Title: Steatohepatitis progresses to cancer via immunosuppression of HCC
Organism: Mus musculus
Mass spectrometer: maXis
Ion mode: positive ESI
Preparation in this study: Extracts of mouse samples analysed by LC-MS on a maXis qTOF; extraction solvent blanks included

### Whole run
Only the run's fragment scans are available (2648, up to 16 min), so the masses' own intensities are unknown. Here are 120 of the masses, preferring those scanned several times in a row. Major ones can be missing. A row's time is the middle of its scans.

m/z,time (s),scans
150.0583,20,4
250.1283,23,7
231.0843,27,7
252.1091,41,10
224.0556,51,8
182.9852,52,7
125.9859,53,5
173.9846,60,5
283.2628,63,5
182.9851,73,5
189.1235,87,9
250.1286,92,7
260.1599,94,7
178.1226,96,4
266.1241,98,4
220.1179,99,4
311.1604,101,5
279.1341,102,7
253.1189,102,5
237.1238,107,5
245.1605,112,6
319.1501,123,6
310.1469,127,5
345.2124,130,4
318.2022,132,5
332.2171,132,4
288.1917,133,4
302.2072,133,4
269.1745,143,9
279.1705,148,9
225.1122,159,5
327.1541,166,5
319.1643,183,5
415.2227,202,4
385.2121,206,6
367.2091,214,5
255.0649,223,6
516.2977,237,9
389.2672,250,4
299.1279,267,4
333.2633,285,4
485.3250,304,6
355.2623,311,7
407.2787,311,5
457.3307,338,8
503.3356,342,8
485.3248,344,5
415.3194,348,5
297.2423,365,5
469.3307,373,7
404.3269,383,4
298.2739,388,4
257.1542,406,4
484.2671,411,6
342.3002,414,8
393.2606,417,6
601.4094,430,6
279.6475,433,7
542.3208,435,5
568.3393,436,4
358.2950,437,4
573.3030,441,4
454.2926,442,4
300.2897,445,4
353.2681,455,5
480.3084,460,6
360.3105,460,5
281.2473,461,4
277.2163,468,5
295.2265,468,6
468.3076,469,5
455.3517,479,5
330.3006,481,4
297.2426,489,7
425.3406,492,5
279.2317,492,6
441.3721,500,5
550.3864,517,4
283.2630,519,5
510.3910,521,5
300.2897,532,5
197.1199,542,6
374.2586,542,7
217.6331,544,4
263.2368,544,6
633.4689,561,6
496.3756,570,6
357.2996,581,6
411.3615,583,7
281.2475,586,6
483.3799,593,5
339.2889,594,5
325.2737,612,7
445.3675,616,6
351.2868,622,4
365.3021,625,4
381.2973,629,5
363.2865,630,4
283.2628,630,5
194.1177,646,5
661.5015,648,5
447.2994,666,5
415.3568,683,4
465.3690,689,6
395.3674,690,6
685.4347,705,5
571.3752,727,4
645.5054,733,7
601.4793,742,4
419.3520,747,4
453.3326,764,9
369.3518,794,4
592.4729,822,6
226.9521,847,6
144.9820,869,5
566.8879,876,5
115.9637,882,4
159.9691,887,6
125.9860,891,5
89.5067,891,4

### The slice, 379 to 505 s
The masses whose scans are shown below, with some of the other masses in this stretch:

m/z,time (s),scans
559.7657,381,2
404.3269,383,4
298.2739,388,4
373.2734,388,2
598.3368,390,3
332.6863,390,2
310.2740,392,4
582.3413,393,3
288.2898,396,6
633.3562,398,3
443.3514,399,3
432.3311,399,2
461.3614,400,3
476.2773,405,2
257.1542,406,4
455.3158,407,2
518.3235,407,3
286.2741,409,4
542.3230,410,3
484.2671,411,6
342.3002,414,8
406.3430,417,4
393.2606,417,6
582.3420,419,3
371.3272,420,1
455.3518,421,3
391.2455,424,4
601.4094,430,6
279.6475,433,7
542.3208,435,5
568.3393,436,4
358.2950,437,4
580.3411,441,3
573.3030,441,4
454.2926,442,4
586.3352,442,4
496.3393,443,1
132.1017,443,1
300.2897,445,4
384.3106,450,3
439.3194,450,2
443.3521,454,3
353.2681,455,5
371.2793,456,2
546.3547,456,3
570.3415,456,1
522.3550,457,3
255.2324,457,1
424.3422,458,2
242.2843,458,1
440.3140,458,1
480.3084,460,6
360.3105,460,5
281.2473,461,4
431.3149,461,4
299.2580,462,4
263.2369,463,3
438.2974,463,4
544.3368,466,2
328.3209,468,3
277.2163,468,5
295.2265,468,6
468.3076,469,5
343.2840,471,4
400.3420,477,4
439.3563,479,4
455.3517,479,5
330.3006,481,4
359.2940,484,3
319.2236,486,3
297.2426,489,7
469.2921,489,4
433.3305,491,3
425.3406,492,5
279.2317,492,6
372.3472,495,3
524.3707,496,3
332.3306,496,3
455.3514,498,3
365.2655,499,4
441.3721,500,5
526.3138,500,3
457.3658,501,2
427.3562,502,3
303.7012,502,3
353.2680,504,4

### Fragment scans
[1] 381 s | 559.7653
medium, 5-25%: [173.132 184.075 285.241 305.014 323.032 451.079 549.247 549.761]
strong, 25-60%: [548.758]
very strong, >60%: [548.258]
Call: Low-mass fragments fit 173.132 C13H17+.

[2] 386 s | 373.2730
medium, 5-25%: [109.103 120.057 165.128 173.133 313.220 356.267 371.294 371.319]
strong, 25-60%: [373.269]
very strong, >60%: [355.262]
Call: Ion formula C24H37O3+; adduct and structure open. Confidence 0.98.
Peaks:
- m/z 120.057 C8H8O+•
- m/z 165.128 C11H17O+
- m/z 173.133 C13H17+
- m/z 355.262 C24H35O2+ loss of H2O
- m/z 373.269 C24H37O3+ (precursor)

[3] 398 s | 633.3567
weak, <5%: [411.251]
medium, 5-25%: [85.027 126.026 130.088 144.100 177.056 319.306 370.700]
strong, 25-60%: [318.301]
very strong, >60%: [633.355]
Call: Unknown.

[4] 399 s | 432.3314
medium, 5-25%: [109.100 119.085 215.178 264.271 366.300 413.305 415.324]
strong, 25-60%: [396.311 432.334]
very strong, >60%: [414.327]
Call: Ion formula probably C23H46NO6+. The call may need more than this one scan.

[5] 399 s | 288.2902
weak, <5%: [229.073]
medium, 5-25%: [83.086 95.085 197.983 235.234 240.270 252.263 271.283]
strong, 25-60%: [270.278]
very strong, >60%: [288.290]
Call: Ion formula C17H38NO2+; adduct and structure open. This scan alone may not settle the call. Confidence 0.96.
Peaks:
- m/z 83.086 C6H11+
- m/z 95.085 C7H11+
- m/z 270.278 C17H36NO+ loss of H2O
- m/z 288.290 C17H38NO2+ (precursor)

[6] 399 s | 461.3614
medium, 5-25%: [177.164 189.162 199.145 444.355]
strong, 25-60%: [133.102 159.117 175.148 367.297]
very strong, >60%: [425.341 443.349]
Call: C29H49O4+; most likely C29H48O4 as [M+H]+. No structure assigned.

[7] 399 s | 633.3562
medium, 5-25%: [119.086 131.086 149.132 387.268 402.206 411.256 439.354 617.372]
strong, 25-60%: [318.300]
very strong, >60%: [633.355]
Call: Low-mass fragments fit 149.132 C11H17+, 131.086 C10H11+, 119.086 C9H11+.

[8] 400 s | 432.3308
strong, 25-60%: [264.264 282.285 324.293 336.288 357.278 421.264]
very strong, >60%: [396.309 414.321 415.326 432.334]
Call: Losses from the precursor: H2O to 414.321, 2 H2O to 396.309.

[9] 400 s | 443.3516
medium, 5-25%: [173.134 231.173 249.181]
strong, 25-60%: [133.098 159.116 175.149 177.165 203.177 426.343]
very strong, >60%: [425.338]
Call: Elutes with scan 6, and together they fit one molecule, C29H48O4, as [M+H]+ there and [M+H-H2O]+ here. Going by this scan only: Low-mass fragments fit 159.116 C12H15+.

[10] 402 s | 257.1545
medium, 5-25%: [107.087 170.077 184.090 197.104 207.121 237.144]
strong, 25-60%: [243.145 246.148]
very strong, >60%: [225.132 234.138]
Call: Not annotated.

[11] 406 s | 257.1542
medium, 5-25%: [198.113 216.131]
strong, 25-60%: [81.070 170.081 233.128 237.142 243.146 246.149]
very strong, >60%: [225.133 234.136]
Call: No confident match or formula.

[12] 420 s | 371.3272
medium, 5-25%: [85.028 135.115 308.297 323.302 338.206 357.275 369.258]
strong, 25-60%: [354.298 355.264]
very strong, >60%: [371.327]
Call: No annotation.

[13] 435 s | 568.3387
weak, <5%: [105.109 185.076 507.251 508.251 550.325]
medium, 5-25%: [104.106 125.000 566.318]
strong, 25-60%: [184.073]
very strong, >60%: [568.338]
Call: Lipid: LPC 22:6 (C30H50NO7P, [M+H]+). The chain is known only by its carbons and double bonds.
Peaks:
- m/z 104.106 C5H14NO+
- m/z 125.000 C2H6O4P+
- m/z 184.073 C5H15NO4P+
- m/z 568.338 C30H51NO7P+ (precursor)

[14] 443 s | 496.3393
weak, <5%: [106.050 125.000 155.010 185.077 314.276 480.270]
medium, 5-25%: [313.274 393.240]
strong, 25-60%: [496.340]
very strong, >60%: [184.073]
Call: Ion formula C24H51NO7P+; adduct and structure open. Confidence 1.00. Class: Glycerophospholipids.
Peaks:
- m/z 125.000 C2H6O4P+
- m/z 184.073 C5H15NO4P+
- m/z 313.274 C19H37O3+ loss of C5H14NO4P
- m/z 393.240 C19H38O6P+ loss of C5H13NO
- m/z 496.340 C24H51NO7P+ (precursor)

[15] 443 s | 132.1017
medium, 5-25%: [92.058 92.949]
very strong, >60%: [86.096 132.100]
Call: C6H14NO2+; most likely C6H13NO2 as [M+H]+. No structure assigned. Confidence 0.98. Class: Carboxylic acids and derivatives.
Peaks:
- m/z 86.096 C5H12N+ loss of CH2O2
- m/z 132.100 C6H14NO2+ (precursor)

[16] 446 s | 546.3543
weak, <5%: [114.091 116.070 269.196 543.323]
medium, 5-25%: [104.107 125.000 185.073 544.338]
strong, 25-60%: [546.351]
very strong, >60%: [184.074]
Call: Lipid: LPC 20:3 (C28H52NO7P, [M+H]+). Double-bond position and branching are not determined.
Peaks:
- m/z 104.107 C5H14NO+
- m/z 125.000 C2H6O4P+
- m/z 546.351 C28H53NO7P+ (precursor)

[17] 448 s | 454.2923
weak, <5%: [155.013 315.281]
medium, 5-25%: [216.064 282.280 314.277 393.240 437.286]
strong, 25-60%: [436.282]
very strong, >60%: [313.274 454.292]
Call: Fragments are those of a lysophosphatidylethanolamine. Mass fits LPE 16:0, C21H44NO7P, as [M+H]+.
Peaks:
- m/z 282.280 C18H36NO+ loss of C3H9O6P
- m/z 313.274 C19H37O3+ loss of C2H8NO4P
- m/z 393.240 C19H38O6P+ loss of C2H7NO
- m/z 436.282 C21H43NO6P+ loss of H2O
- m/z 454.292 C21H45NO7P+ (precursor)

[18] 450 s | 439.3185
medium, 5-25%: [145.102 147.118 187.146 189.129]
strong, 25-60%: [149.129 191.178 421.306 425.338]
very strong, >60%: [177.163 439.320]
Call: Ion formula probably C29H43O3+. This scan alone may not settle the call.

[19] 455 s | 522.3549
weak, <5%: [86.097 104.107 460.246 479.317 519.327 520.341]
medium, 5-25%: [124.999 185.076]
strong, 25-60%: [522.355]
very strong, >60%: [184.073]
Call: Lipid: LPC 18:1 (C26H52NO7P, [M+H]+).
Peaks:
- m/z 124.999 C2H6O4P+
- m/z 184.073 C5H15NO4P+
- m/z 522.355 C26H53NO7P+ (precursor)

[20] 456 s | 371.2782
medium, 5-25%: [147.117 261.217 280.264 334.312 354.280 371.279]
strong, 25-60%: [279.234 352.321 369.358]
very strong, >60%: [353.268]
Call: Ion formula probably C21H39O5+.

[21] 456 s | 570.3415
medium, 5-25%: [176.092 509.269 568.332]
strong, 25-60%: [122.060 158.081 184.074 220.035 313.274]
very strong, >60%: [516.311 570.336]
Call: Low-mass fragments fit 158.081 C7H12NO3+, 122.060 C7H8NO+.

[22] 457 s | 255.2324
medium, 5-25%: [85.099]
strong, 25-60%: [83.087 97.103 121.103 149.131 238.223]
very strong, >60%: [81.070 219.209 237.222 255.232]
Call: Ion formula C16H31O2+; adduct and structure open.

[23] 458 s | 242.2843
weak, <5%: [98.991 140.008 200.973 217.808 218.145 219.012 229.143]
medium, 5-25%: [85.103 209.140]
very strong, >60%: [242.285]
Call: Ion formula probably C16H36N+.

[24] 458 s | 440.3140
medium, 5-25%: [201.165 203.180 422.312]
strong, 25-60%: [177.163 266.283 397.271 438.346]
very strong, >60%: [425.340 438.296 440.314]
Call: Ion formula probably C28H42NO3+. This scan alone may not settle the call.

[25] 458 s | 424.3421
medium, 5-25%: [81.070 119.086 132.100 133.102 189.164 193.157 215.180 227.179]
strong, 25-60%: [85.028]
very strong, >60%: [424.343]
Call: Ion formula probably C25H46NO4+.

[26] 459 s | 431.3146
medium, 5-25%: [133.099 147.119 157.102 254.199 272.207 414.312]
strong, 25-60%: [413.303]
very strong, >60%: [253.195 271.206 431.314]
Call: Ion formula C27H43O4+; adduct and structure open. This scan alone may not settle the call. Confidence 0.95.
Peaks:
- m/z 157.102 C12H13+
- m/z 253.195 C19H25+ loss of C8H18O4
- m/z 271.206 C19H27O+ loss of C8H16O3
- m/z 413.303 C27H41O3+ loss of H2O
- m/z 414.312 C27H42O3+•
- m/z 431.314 C27H43O4+ (precursor)

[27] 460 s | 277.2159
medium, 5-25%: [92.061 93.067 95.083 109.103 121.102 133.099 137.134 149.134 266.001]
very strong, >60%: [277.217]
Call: Ion formula probably C18H29O2+.

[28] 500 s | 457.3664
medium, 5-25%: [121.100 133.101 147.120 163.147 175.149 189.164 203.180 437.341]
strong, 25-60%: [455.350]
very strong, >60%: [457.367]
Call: Ion formula C30H49O3+; adduct and structure open. Confidence 0.98.
Structure candidates for C30H48O3 [M+H]+, most likely first:
- Oleanolic acid, CC1(C)CCC2(C(=O)O)CCC3(C)C(=CCC4C5(C)CCC(O)C(C)(C)C5CCC43C)C2C1 (9%)
- Katonic acid, CC1(C(=O)O)CCC2(C)CCC3(C)C(=CCC4C5(C)CCC(O)C(C)(C)C5CCC43C)C2C1 (8%)
- none of these (83%)
Peaks:
- m/z 133.101 C10H13+
- m/z 163.147 C12H19+
- m/z 175.149 C13H19+
- m/z 189.164 C14H21+
- m/z 457.367 C30H49O3+ (precursor)

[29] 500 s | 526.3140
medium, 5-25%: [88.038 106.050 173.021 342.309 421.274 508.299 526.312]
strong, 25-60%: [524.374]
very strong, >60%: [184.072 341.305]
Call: Tentatively the lipid LPS 18:0 (C24H48NO9P, [M+H]+). Confidence 0.56.
Peaks:
- m/z 88.038 C3H6NO2+
- m/z 106.050 C3H8NO3+
- m/z 173.021 C3H10O6P+
- m/z 184.072 C5H15NO4P+
- m/z 341.305 C21H41O3+ loss of C3H8NO6P
- m/z 526.312 C24H49NO9P+ (precursor)

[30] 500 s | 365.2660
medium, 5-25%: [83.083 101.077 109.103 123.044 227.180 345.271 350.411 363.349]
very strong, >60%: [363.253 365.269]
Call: Low-mass fragments fit 123.044 C7H7O2+.

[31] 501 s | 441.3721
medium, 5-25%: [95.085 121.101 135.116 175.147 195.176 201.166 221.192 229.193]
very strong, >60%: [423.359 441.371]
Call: Ion formula C30H49O2+; adduct and structure open. This scan alone may not settle the call.

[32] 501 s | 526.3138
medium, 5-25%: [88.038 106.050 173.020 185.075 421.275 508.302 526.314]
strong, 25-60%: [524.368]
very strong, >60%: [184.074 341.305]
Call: Tentatively the lipid LPS 18:0 (C24H48NO9P, [M+H]+). Confidence 0.56.
Peaks:
- m/z 106.050 C3H8NO3+
- m/z 184.074 C5H15NO4P+
- m/z 341.305 C21H41O3+ loss of C3H8NO6P
- m/z 508.302 C24H47NO8P+ loss of H2O
- m/z 526.314 C24H49NO9P+ (precursor)

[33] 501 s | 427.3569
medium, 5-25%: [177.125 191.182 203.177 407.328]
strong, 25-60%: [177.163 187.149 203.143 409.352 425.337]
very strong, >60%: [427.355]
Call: Ion formula probably C29H47O2+.

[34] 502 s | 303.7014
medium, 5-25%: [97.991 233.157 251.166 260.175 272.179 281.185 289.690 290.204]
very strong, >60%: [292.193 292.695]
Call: Unassigned.

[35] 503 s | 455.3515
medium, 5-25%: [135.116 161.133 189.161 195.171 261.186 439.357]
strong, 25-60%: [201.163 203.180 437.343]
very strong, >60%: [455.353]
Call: C30H47O3+; most likely C30H46O3 as [M+H]+. No structure assigned.

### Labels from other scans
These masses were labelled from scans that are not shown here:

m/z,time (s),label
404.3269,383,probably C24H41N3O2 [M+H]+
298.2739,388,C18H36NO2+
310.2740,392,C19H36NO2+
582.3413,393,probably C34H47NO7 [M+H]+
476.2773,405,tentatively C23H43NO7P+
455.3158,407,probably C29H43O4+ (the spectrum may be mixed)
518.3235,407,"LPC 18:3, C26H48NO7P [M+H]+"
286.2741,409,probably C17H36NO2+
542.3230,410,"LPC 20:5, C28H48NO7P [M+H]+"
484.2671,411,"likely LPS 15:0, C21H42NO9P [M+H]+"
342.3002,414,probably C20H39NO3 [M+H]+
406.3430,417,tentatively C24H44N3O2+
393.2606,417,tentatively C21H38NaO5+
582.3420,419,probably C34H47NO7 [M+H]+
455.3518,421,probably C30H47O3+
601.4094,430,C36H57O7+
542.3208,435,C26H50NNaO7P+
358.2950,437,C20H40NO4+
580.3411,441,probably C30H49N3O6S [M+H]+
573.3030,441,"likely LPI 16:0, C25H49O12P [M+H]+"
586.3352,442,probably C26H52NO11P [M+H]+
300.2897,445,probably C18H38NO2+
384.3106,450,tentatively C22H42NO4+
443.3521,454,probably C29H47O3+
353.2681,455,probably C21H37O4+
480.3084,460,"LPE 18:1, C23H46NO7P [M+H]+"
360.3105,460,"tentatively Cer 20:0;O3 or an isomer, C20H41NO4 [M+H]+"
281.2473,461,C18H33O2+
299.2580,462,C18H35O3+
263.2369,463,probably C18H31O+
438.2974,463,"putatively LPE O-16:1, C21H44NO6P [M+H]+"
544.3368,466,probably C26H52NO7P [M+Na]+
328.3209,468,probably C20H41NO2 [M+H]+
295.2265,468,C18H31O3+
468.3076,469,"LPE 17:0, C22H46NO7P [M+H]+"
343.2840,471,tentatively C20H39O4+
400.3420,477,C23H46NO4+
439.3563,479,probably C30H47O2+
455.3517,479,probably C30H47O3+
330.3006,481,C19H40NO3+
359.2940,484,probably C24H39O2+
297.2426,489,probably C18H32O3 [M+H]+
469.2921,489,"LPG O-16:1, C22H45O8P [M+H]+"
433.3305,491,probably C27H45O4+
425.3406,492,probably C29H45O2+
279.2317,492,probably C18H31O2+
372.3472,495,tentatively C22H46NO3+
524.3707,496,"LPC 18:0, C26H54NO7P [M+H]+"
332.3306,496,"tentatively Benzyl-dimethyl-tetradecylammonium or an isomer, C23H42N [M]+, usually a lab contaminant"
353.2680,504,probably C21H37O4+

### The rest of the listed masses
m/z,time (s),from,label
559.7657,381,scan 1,unknown
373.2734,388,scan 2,C24H37O3+
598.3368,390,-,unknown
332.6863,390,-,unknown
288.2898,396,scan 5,probably C17H38NO2+
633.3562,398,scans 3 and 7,unknown
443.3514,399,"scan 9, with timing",probably [M+H-H2O]+ of the molecule that gives 461.3614 (C29H48O4)
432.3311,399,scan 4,tentatively C23H46NO6+
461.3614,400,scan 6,probably C29H48O4 [M+H]+
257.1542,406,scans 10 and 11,unknown
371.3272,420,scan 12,unknown
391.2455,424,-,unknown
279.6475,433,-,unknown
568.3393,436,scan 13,"LPC 22:6, C30H50NO7P [M+H]+"
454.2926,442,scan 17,"LPE 16:0, C21H44NO7P [M+H]+"
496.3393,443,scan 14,C24H51NO7P+
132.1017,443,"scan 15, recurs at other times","probably C6H13NO2 [M+H]+ (perhaps background, or a peak's tail)"
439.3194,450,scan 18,tentatively C29H43O3+
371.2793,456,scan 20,tentatively C21H39O5+
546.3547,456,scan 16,"LPC 20:3, C28H52NO7P [M+H]+"
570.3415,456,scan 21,unknown
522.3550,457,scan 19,"LPC 18:1, C26H52NO7P [M+H]+"
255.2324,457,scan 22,probably C16H31O2+
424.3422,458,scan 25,tentatively C25H46NO4+
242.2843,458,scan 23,tentatively C16H36N+
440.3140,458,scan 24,tentatively C28H42NO3+
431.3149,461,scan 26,probably C27H43O4+
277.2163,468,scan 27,tentatively C18H29O2+
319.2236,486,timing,probably [M+Na]+ of the molecule that gives 297.2426 (C18H32O3)
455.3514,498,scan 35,probably C30H46O3 [M+H]+
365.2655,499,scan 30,unknown
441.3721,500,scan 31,probably C30H49O2+
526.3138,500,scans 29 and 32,"tentatively LPS 18:0, C24H48NO9P [M+H]+"
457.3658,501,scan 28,C30H49O3+
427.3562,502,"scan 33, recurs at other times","tentatively C29H47O2+ (perhaps background, or a peak's tail)"
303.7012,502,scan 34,unknown

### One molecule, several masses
- At 400 s, 2 masses probably come from one molecule, C29H48O4: 461.3614 [M+H]+ and 443.3514 [M+H-H2O]+.
- At 489 s, 2 masses probably come from one molecule, C18H32O3: 297.2426 [M+H]+ and 319.2236 [M+Na]+.